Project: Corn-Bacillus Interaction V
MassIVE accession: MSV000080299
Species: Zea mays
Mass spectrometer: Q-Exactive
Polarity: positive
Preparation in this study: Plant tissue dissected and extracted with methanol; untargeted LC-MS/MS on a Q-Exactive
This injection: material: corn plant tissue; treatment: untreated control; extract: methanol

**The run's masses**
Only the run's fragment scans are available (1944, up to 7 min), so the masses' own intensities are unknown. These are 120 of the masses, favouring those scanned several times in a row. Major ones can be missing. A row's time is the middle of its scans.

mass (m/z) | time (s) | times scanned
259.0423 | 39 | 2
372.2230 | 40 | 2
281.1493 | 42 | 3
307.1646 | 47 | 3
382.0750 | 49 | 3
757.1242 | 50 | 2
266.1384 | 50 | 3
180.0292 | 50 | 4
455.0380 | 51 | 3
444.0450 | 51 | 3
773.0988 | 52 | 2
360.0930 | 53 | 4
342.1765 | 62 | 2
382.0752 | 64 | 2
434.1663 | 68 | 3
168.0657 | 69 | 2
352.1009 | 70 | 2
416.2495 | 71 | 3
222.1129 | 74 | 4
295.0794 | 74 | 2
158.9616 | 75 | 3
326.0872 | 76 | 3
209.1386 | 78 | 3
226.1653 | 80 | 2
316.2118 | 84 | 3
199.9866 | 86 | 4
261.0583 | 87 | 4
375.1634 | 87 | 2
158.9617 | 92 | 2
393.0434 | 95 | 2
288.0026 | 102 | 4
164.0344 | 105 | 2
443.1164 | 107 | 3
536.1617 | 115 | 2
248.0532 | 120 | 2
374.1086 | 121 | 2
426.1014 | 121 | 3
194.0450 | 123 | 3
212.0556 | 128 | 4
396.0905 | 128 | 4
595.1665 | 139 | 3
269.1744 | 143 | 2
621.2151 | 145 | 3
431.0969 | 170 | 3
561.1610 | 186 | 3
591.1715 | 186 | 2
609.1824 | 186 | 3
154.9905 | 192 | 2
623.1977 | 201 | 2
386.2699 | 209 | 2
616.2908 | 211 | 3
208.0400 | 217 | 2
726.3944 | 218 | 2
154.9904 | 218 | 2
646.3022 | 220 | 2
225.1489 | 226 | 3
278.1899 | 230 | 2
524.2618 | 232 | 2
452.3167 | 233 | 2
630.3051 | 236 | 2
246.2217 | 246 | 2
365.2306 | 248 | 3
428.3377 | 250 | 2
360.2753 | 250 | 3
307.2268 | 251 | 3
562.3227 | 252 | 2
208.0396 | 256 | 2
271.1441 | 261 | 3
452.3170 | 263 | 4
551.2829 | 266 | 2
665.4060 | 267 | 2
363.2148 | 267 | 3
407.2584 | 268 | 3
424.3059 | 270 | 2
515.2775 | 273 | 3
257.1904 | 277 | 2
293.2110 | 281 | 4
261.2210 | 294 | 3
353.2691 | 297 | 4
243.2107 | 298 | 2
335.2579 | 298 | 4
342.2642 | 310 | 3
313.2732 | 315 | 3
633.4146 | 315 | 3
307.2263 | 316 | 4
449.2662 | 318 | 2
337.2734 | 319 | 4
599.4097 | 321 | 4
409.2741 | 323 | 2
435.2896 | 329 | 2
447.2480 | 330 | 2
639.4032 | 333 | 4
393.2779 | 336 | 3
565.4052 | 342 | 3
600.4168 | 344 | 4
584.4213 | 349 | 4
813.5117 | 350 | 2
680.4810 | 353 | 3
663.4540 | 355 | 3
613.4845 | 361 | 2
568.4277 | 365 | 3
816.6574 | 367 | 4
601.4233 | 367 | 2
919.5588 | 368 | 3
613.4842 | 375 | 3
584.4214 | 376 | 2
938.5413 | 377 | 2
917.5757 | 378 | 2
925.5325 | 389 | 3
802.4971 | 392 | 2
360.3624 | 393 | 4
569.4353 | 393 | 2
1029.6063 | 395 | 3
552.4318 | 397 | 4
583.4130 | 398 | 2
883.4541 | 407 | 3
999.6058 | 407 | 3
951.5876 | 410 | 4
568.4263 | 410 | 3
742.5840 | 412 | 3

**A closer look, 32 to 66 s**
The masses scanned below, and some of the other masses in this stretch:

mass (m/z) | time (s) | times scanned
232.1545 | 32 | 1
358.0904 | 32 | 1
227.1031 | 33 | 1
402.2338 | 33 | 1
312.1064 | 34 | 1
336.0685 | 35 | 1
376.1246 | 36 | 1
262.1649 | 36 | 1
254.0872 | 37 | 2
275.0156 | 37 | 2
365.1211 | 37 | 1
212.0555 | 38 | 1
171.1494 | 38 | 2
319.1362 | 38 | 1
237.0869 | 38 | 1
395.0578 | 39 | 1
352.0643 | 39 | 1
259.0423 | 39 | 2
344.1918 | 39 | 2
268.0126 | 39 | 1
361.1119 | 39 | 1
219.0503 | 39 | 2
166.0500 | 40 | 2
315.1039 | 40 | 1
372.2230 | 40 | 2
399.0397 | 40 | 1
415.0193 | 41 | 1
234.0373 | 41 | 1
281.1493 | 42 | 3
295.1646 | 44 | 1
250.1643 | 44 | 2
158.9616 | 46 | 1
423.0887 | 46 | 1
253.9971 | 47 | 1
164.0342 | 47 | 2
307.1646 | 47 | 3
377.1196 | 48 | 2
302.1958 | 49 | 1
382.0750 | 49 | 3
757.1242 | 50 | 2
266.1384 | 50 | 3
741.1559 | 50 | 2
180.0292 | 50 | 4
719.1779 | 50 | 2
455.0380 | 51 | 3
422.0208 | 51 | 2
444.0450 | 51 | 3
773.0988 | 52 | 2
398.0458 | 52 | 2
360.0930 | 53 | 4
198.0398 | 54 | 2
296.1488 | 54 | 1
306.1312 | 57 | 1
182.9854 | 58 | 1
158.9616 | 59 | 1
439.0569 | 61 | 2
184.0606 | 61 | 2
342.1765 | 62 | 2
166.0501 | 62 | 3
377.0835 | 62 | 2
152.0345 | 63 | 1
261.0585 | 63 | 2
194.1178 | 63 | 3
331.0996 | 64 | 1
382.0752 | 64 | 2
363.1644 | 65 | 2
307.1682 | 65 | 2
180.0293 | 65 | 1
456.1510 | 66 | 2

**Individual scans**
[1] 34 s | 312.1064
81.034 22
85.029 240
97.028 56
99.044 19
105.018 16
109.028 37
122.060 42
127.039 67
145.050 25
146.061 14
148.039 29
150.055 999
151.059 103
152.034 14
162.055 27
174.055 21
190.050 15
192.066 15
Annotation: Tentative composition C14H18NO7+. Another ion of the same compound would help confirm this.
Annotated peaks:
85.029: C4H5O2+
97.028: C5H5O2+
122.060: C7H8NO+
127.039: C6H7O3+
150.055: C8H8NO2+

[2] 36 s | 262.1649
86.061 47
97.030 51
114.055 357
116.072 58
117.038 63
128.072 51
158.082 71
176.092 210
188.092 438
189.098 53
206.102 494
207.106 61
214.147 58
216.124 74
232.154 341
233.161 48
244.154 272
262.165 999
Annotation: Level 4: C12H23NO5 | [M+H]+.
Annotated peaks:
86.061: C4H8NO+
114.055: C5H8NO2+
158.082: C7H12NO3+
176.092: C7H14NO4+ (C5H10O lost)
188.092: C8H14NO4+ (C4H10O lost)
206.102: C8H16NO5+ (C4H8 lost)
216.124: C10H18NO4+ (C2H6O lost)
232.154: C11H22NO4+ (CH2O lost)
244.154: C12H22NO4+ (H2O lost)
262.165: C12H24NO5+ precursor

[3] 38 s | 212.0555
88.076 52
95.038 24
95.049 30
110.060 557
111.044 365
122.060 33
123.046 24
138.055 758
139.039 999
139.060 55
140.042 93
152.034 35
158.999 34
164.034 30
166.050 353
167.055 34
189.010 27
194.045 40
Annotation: Likely DIMBOA, COc1ccc2c(c1)OC(O)C(=O)N2O (C9H9NO5, [M+H]+).
Ranked candidates for C9H9NO5 [M+H]+:
DIMBOA, COc1ccc2c(c1)OC(O)C(=O)N2O 74%
2,5-dihydroxy-7-methoxy-4H-1,4-benzoxazin-3-one, COc1cc(O)c2c(c1)OC(O)C(=O)N2 3%
other 23%
Annotated peaks:
110.060: C6H8NO+
111.044: C6H7O2+
138.055: C7H8NO2+ (C2H2O3 lost)
139.039: C7H7O3+ (C2H3NO2 lost)
166.050: C8H8NO3+ (CH2O2 lost)
194.045: C9H8NO4+ (H2O lost)

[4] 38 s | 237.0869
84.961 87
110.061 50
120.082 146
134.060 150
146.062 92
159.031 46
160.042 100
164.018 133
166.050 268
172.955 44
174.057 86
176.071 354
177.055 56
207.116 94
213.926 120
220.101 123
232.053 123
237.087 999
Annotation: Tentative composition C11H13N2O4+.

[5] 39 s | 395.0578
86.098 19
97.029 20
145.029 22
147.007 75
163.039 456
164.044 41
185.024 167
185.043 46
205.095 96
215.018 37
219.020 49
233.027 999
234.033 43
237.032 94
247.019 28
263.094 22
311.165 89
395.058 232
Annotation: [M+Na]+ of C15H16O11; best candidate, uncertain: 2-O-caffeoylglucaric acid, O=C(C=Cc1ccc(O)c(O)c1)OC(C(=O)O)C(O)C(O)C(O)C(=O)O. Likely class: Organooxygen compounds.
Ranked candidates for C15H16O11 [M+Na]+:
2-O-caffeoylglucaric acid, O=C(C=Cc1ccc(O)c(O)c1)OC(C(=O)O)C(O)C(O)C(O)C(=O)O 57%
O=C(C=Cc1ccc(O)c(O)c1)OC(=O)C(O)C(O)C(O)C(O)C(=O)O 4%
other 39%
Annotated peaks:
163.039: C9H7O3+
185.043: C6H10NaO5+
233.027: C6H10NaO8+
395.058: C15H16NaO11+ precursor

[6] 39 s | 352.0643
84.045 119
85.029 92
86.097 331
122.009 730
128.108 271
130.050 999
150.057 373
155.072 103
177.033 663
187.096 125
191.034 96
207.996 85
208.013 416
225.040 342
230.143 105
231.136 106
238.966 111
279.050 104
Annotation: Tentative composition C13H15NNaO9+. Another ion of the same compound would help confirm this.
Annotated peaks:
84.045: C4H6NO+
85.029: C4H5O2+
86.097: C5H12N+
122.009: C2H4NO5+
130.050: C5H8NO3+
191.034: C10H7O4+
225.040: C10H9O6+
279.050: C13H11O7+

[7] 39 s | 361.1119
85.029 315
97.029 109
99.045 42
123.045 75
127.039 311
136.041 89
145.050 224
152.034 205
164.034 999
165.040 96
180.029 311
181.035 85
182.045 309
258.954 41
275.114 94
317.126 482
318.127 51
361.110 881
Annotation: Likely formula C13H22O10 ([M+Na]+, ion C13H22NaO10+).

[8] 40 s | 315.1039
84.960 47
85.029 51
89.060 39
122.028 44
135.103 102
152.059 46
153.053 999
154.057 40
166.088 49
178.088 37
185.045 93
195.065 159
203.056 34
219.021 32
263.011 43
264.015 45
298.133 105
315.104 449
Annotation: Tentative composition C12H20NaO8+. A better scan would help confirm this.
Annotated peaks:
85.029: C4H5O2+
153.053: C6H10NaO3+
185.045: C8H9O5+
195.065: C10H11O4+
315.104: C12H20NaO8+ precursor

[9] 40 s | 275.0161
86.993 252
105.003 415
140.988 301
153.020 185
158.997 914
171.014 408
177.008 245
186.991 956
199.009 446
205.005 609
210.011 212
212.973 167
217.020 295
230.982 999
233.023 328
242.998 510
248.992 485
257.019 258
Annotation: Tentative composition C8H12KO8+. Another ion of the same compound would help confirm this. Much of the strong signal is not assigned to this ion.

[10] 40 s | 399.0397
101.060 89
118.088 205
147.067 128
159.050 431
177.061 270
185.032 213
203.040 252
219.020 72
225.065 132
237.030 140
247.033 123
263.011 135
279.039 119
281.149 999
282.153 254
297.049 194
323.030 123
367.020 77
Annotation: By mass alone: 101.060 C5H9O2+.

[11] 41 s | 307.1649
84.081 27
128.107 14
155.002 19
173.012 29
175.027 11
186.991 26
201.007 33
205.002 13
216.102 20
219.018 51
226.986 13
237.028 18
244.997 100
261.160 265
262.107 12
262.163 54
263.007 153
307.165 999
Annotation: Reads as calcium adduct ion (CaC10H27N4O4+).

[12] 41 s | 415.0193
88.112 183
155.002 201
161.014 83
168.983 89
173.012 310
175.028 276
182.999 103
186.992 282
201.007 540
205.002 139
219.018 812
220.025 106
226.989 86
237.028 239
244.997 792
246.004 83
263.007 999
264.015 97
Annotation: Reads as metal adduct ion.

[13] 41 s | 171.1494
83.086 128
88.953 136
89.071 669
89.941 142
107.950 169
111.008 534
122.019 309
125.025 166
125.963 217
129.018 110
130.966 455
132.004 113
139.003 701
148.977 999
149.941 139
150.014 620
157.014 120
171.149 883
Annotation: Tentative composition C9H19N2O+. The call may need more than this one scan. Much of the strong signal is not assigned to this ion.

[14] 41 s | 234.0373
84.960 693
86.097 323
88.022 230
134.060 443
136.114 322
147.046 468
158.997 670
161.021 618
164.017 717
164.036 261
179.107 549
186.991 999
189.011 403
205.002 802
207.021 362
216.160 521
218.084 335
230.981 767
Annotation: Appears at about the same time as scan 3, and together they fit one molecule, C9H9NO5, as [M+H]+ there and [M+Na]+ here. That would make the ion C9H9NNaO5+.

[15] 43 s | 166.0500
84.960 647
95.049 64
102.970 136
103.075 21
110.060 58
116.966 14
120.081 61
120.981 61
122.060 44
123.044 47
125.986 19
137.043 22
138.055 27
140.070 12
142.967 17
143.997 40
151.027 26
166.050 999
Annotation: Reads as calcium adduct ion (CaC2H12N3O3+).

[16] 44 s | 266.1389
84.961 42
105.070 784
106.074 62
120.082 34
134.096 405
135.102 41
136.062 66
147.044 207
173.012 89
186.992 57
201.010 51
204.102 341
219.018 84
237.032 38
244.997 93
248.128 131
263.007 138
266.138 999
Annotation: Ion formula C14H20NO4+; adduct and structure open. A better scan would help confirm this.
Annotated peaks:
105.070: C8H9+
134.096: C9H12N+
147.044: C9H7O2+
204.102: C12H14NO2+ (C2H6O2 lost)
248.128: C14H18NO3+ (H2O lost)
266.138: C14H20NO4+ precursor

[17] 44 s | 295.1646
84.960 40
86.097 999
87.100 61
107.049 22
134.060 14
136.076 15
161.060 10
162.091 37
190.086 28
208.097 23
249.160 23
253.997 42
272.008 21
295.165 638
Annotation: Tentative composition C15H23N2O4+. Likely class: Carboxylic acids and derivatives.
Ranked candidates for C15H22N2O4 [M+H]+:
H-Leu-Tyr-OH, CC(C)CC(N)C(=O)NC(Cc1ccc(O)cc1)C(=O)O 15%
Ile-Tyr, CCC(C)C(N)C(=O)NC(Cc1ccc(O)cc1)C(=O)O 5%
other 80%
Annotated peaks:
86.097: C5H12N+
295.165: C15H23N2O4+ precursor

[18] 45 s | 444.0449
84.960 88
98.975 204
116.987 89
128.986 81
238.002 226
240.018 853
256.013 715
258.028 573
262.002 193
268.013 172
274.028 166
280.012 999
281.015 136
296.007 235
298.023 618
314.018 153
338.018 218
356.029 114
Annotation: Reads as metal adduct ion.

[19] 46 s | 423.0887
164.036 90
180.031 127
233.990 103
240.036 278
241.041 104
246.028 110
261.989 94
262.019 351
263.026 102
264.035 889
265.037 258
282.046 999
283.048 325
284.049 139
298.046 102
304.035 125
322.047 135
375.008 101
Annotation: Candidate ion formulas, none certain: C15H23N2O8S2+, score 0.27.

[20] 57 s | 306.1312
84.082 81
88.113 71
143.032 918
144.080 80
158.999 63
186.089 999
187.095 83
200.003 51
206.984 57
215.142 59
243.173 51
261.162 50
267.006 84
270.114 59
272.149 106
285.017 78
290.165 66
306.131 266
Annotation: Likely formula C14H21NO5 ([M+Na]+, ion C14H21NNaO5+).
Ranked candidates for C14H21NO5 [M+Na]+:
3,4,5,6-tetrahydroxy-2-(2-phenylethylamino)hexanal, O=CC(NCCc1ccccc1)C(O)C(O)C(O)CO 18%
other 82%
Annotated peaks:
84.082: C5H10N+
88.113: C5H14N+
143.032: C4H8NaO4+
144.080: C10H10N+
186.089: C10H13NNaO+
306.131: C14H21NNaO5+ precursor

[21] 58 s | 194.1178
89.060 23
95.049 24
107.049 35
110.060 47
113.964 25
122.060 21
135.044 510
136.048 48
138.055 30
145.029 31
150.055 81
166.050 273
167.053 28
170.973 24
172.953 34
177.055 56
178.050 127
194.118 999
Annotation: Likely formula C11H15NO2 ([M+H]+, ion C11H16NO2+).
Annotated peaks:
95.049: C6H7O+ (C5H9NO lost)
107.049: C7H7O+ (C4H9NO lost)
110.060: C6H8NO+ (C5H8O lost)
122.060: C7H8NO+ (C4H8O lost)
135.044: C8H7O2+ (C3H9N lost)
138.055: C7H8NO2+ (C4H8 lost)
150.055: C8H8NO2+ (C3H8 lost)
194.118: C11H16NO2+ precursor

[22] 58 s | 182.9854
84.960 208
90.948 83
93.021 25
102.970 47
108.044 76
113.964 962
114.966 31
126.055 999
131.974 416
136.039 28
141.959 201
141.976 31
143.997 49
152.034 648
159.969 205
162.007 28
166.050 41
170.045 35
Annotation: Reads as iron adduct ion (FeC5H7N2O2+).

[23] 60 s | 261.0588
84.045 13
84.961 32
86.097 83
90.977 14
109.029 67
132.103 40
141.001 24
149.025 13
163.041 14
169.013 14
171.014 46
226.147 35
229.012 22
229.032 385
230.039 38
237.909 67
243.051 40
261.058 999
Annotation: Mass differences fit CH4O to 229.032. By mass alone: 109.029 C6H5O2+.

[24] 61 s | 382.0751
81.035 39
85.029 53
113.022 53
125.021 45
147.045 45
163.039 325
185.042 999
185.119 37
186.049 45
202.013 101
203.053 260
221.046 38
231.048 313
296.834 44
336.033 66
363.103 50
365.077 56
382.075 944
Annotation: Likely formula C14H17NO10 ([M+Na]+, ion C14H17NNaO10+). Another ion of the same compound would help confirm this.
Annotated peaks:
85.029: C4H5O2+
113.022: C3H6NaO3+
125.021: C4H6NaO3+
147.045: C9H7O2+
163.039: C9H7O3+
185.042: C6H10NaO5+
203.053: C6H12NaO6+
231.048: C7H12NaO7+
336.033: C12H11NNaO9+ (C2H6O lost)
382.075: C14H17NNaO10+ precursor

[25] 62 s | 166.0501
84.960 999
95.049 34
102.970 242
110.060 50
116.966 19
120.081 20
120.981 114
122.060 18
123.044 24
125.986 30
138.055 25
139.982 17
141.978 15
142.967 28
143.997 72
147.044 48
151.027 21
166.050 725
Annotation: Reads as calcium adduct ion (CaC2H12N3O3+).

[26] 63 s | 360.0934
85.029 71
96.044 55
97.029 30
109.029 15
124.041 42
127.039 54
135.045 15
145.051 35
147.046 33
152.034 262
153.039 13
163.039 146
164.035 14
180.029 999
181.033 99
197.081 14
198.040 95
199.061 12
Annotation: Tentatively TRIBOA-glucoside, O=C1C(OC2OC(CO)C(O)C(O)C2O)Oc2cc(O)ccc2N1O or a related isomer (C14H17NO10, [M+H]+).
Annotated peaks:
85.029: C4H5O2+
96.044: C5H6NO+
127.039: C6H7O3+
152.034: C7H6NO3+
163.039: C9H7O3+
180.029: C8H6NO4+
198.040: C8H8NO5+

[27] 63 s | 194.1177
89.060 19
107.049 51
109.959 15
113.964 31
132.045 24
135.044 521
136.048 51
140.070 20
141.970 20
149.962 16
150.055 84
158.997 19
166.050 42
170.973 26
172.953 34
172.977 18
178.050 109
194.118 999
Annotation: Likely formula C11H15NO2 ([M+H]+, ion C11H16NO2+).
Annotated peaks:
107.049: C7H7O+ (C4H9NO lost)
132.045: C8H6NO+
135.044: C8H7O2+ (C3H9N lost)
150.055: C8H8NO2+ (C3H8 lost)
194.118: C11H16NO2+ precursor

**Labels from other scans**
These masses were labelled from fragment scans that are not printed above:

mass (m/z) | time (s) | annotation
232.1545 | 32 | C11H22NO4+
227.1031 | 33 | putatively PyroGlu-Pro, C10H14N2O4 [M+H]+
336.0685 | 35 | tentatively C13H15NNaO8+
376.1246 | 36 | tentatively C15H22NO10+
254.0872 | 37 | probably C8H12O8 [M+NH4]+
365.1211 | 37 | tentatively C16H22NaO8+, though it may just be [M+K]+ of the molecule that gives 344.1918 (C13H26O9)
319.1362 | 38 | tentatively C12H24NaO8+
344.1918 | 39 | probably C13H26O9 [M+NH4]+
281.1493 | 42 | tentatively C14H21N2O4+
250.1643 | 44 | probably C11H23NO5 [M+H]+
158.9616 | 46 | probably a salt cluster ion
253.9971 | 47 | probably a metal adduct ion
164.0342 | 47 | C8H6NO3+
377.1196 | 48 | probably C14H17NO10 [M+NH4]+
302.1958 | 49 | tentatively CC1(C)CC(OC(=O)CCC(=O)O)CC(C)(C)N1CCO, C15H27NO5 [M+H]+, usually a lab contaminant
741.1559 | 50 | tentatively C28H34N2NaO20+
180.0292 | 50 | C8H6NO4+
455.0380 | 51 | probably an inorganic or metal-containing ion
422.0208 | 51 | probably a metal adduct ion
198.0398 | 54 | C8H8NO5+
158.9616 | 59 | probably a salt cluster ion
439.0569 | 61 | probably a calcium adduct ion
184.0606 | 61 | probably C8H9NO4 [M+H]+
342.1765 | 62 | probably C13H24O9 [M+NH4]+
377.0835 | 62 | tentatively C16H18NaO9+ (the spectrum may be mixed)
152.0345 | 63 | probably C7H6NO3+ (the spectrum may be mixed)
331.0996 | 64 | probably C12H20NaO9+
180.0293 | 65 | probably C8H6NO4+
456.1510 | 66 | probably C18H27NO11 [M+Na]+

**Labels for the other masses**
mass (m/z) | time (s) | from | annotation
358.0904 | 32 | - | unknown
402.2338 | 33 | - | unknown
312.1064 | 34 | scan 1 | tentatively C14H18NO7+
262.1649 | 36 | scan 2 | probably C12H23NO5 [M+H]+
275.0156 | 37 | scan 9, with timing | probably [M+K]+ of the molecule that gives 254.0872 (C8H12O8)
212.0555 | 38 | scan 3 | likely DIMBOA, C9H9NO5 [M+H]+
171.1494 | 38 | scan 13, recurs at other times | tentatively C9H19N2O+ (the spectrum may be mixed) (perhaps background, or a peak's tail)
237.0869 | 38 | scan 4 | tentatively C11H13N2O4+
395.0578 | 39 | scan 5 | tentatively 2-O-caffeoylglucaric acid, C15H16O11 [M+Na]+
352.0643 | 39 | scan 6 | tentatively C13H15NNaO9+
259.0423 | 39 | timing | probably [M+Na]+ of the molecule that gives 254.0872 (C8H12O8)
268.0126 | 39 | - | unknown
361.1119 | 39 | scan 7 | probably C13H22O10 [M+Na]+
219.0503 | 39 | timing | probably [M+H-H2O]+ of the molecule that gives 254.0872 (C8H12O8)
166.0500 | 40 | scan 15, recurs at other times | probably a calcium adduct ion (perhaps background, or a peak's tail)
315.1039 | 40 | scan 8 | tentatively C12H20NaO8+
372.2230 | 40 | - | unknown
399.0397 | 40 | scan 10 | unknown
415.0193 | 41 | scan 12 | probably a metal adduct ion
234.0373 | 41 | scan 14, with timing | probably [M+Na]+ of the molecule that gives 212.0555 (likely DIMBOA)
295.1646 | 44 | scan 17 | tentatively C15H23N2O4+
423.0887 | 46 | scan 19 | unknown
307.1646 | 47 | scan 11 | probably a calcium adduct ion
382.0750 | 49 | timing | probably [M+Na]+ of the molecule that gives 360.0930 (tentatively TRIBOA-glucoside or an isomer)
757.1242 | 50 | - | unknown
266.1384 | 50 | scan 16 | probably C14H20NO4+
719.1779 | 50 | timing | probably [2M+H]+ of the molecule that gives 360.0930 (tentatively TRIBOA-glucoside or an isomer)
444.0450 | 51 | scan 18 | probably a metal adduct ion
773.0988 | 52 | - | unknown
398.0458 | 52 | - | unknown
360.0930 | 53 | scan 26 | tentatively TRIBOA-glucoside or an isomer, C14H17NO10 [M+H]+
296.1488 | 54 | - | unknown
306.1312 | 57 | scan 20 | probably C14H21NO5 [M+Na]+
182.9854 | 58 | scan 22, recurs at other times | probably an iron adduct ion (perhaps background, or a peak's tail)
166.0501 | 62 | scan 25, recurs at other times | probably a calcium adduct ion (perhaps background, or a peak's tail)
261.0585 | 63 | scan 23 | unknown
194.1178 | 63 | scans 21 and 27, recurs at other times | probably C11H15NO2 [M+H]+ (perhaps background, or a peak's tail)
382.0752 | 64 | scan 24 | probably C14H17NO10 [M+Na]+
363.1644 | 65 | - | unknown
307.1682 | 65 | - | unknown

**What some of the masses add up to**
- At 37 s, 4 masses probably come from one molecule, C8H12O8: 254.0872 [M+NH4]+, 259.0423 [M+Na]+, 275.0156 [M+K]+ and 219.0503 [M+H-H2O]+.
- At 38 s, 2 masses probably come from one molecule, likely DIMBOA (C9H9NO5): 212.0555 [M+H]+ and 234.0373 [M+Na]+.
- At 53 s, 3 masses probably come from one molecule, tentatively TRIBOA-glucoside or an isomer (C14H17NO10): 360.0930 [M+H]+, 382.0750 [M+Na]+ and 719.1779 [2M+H]+.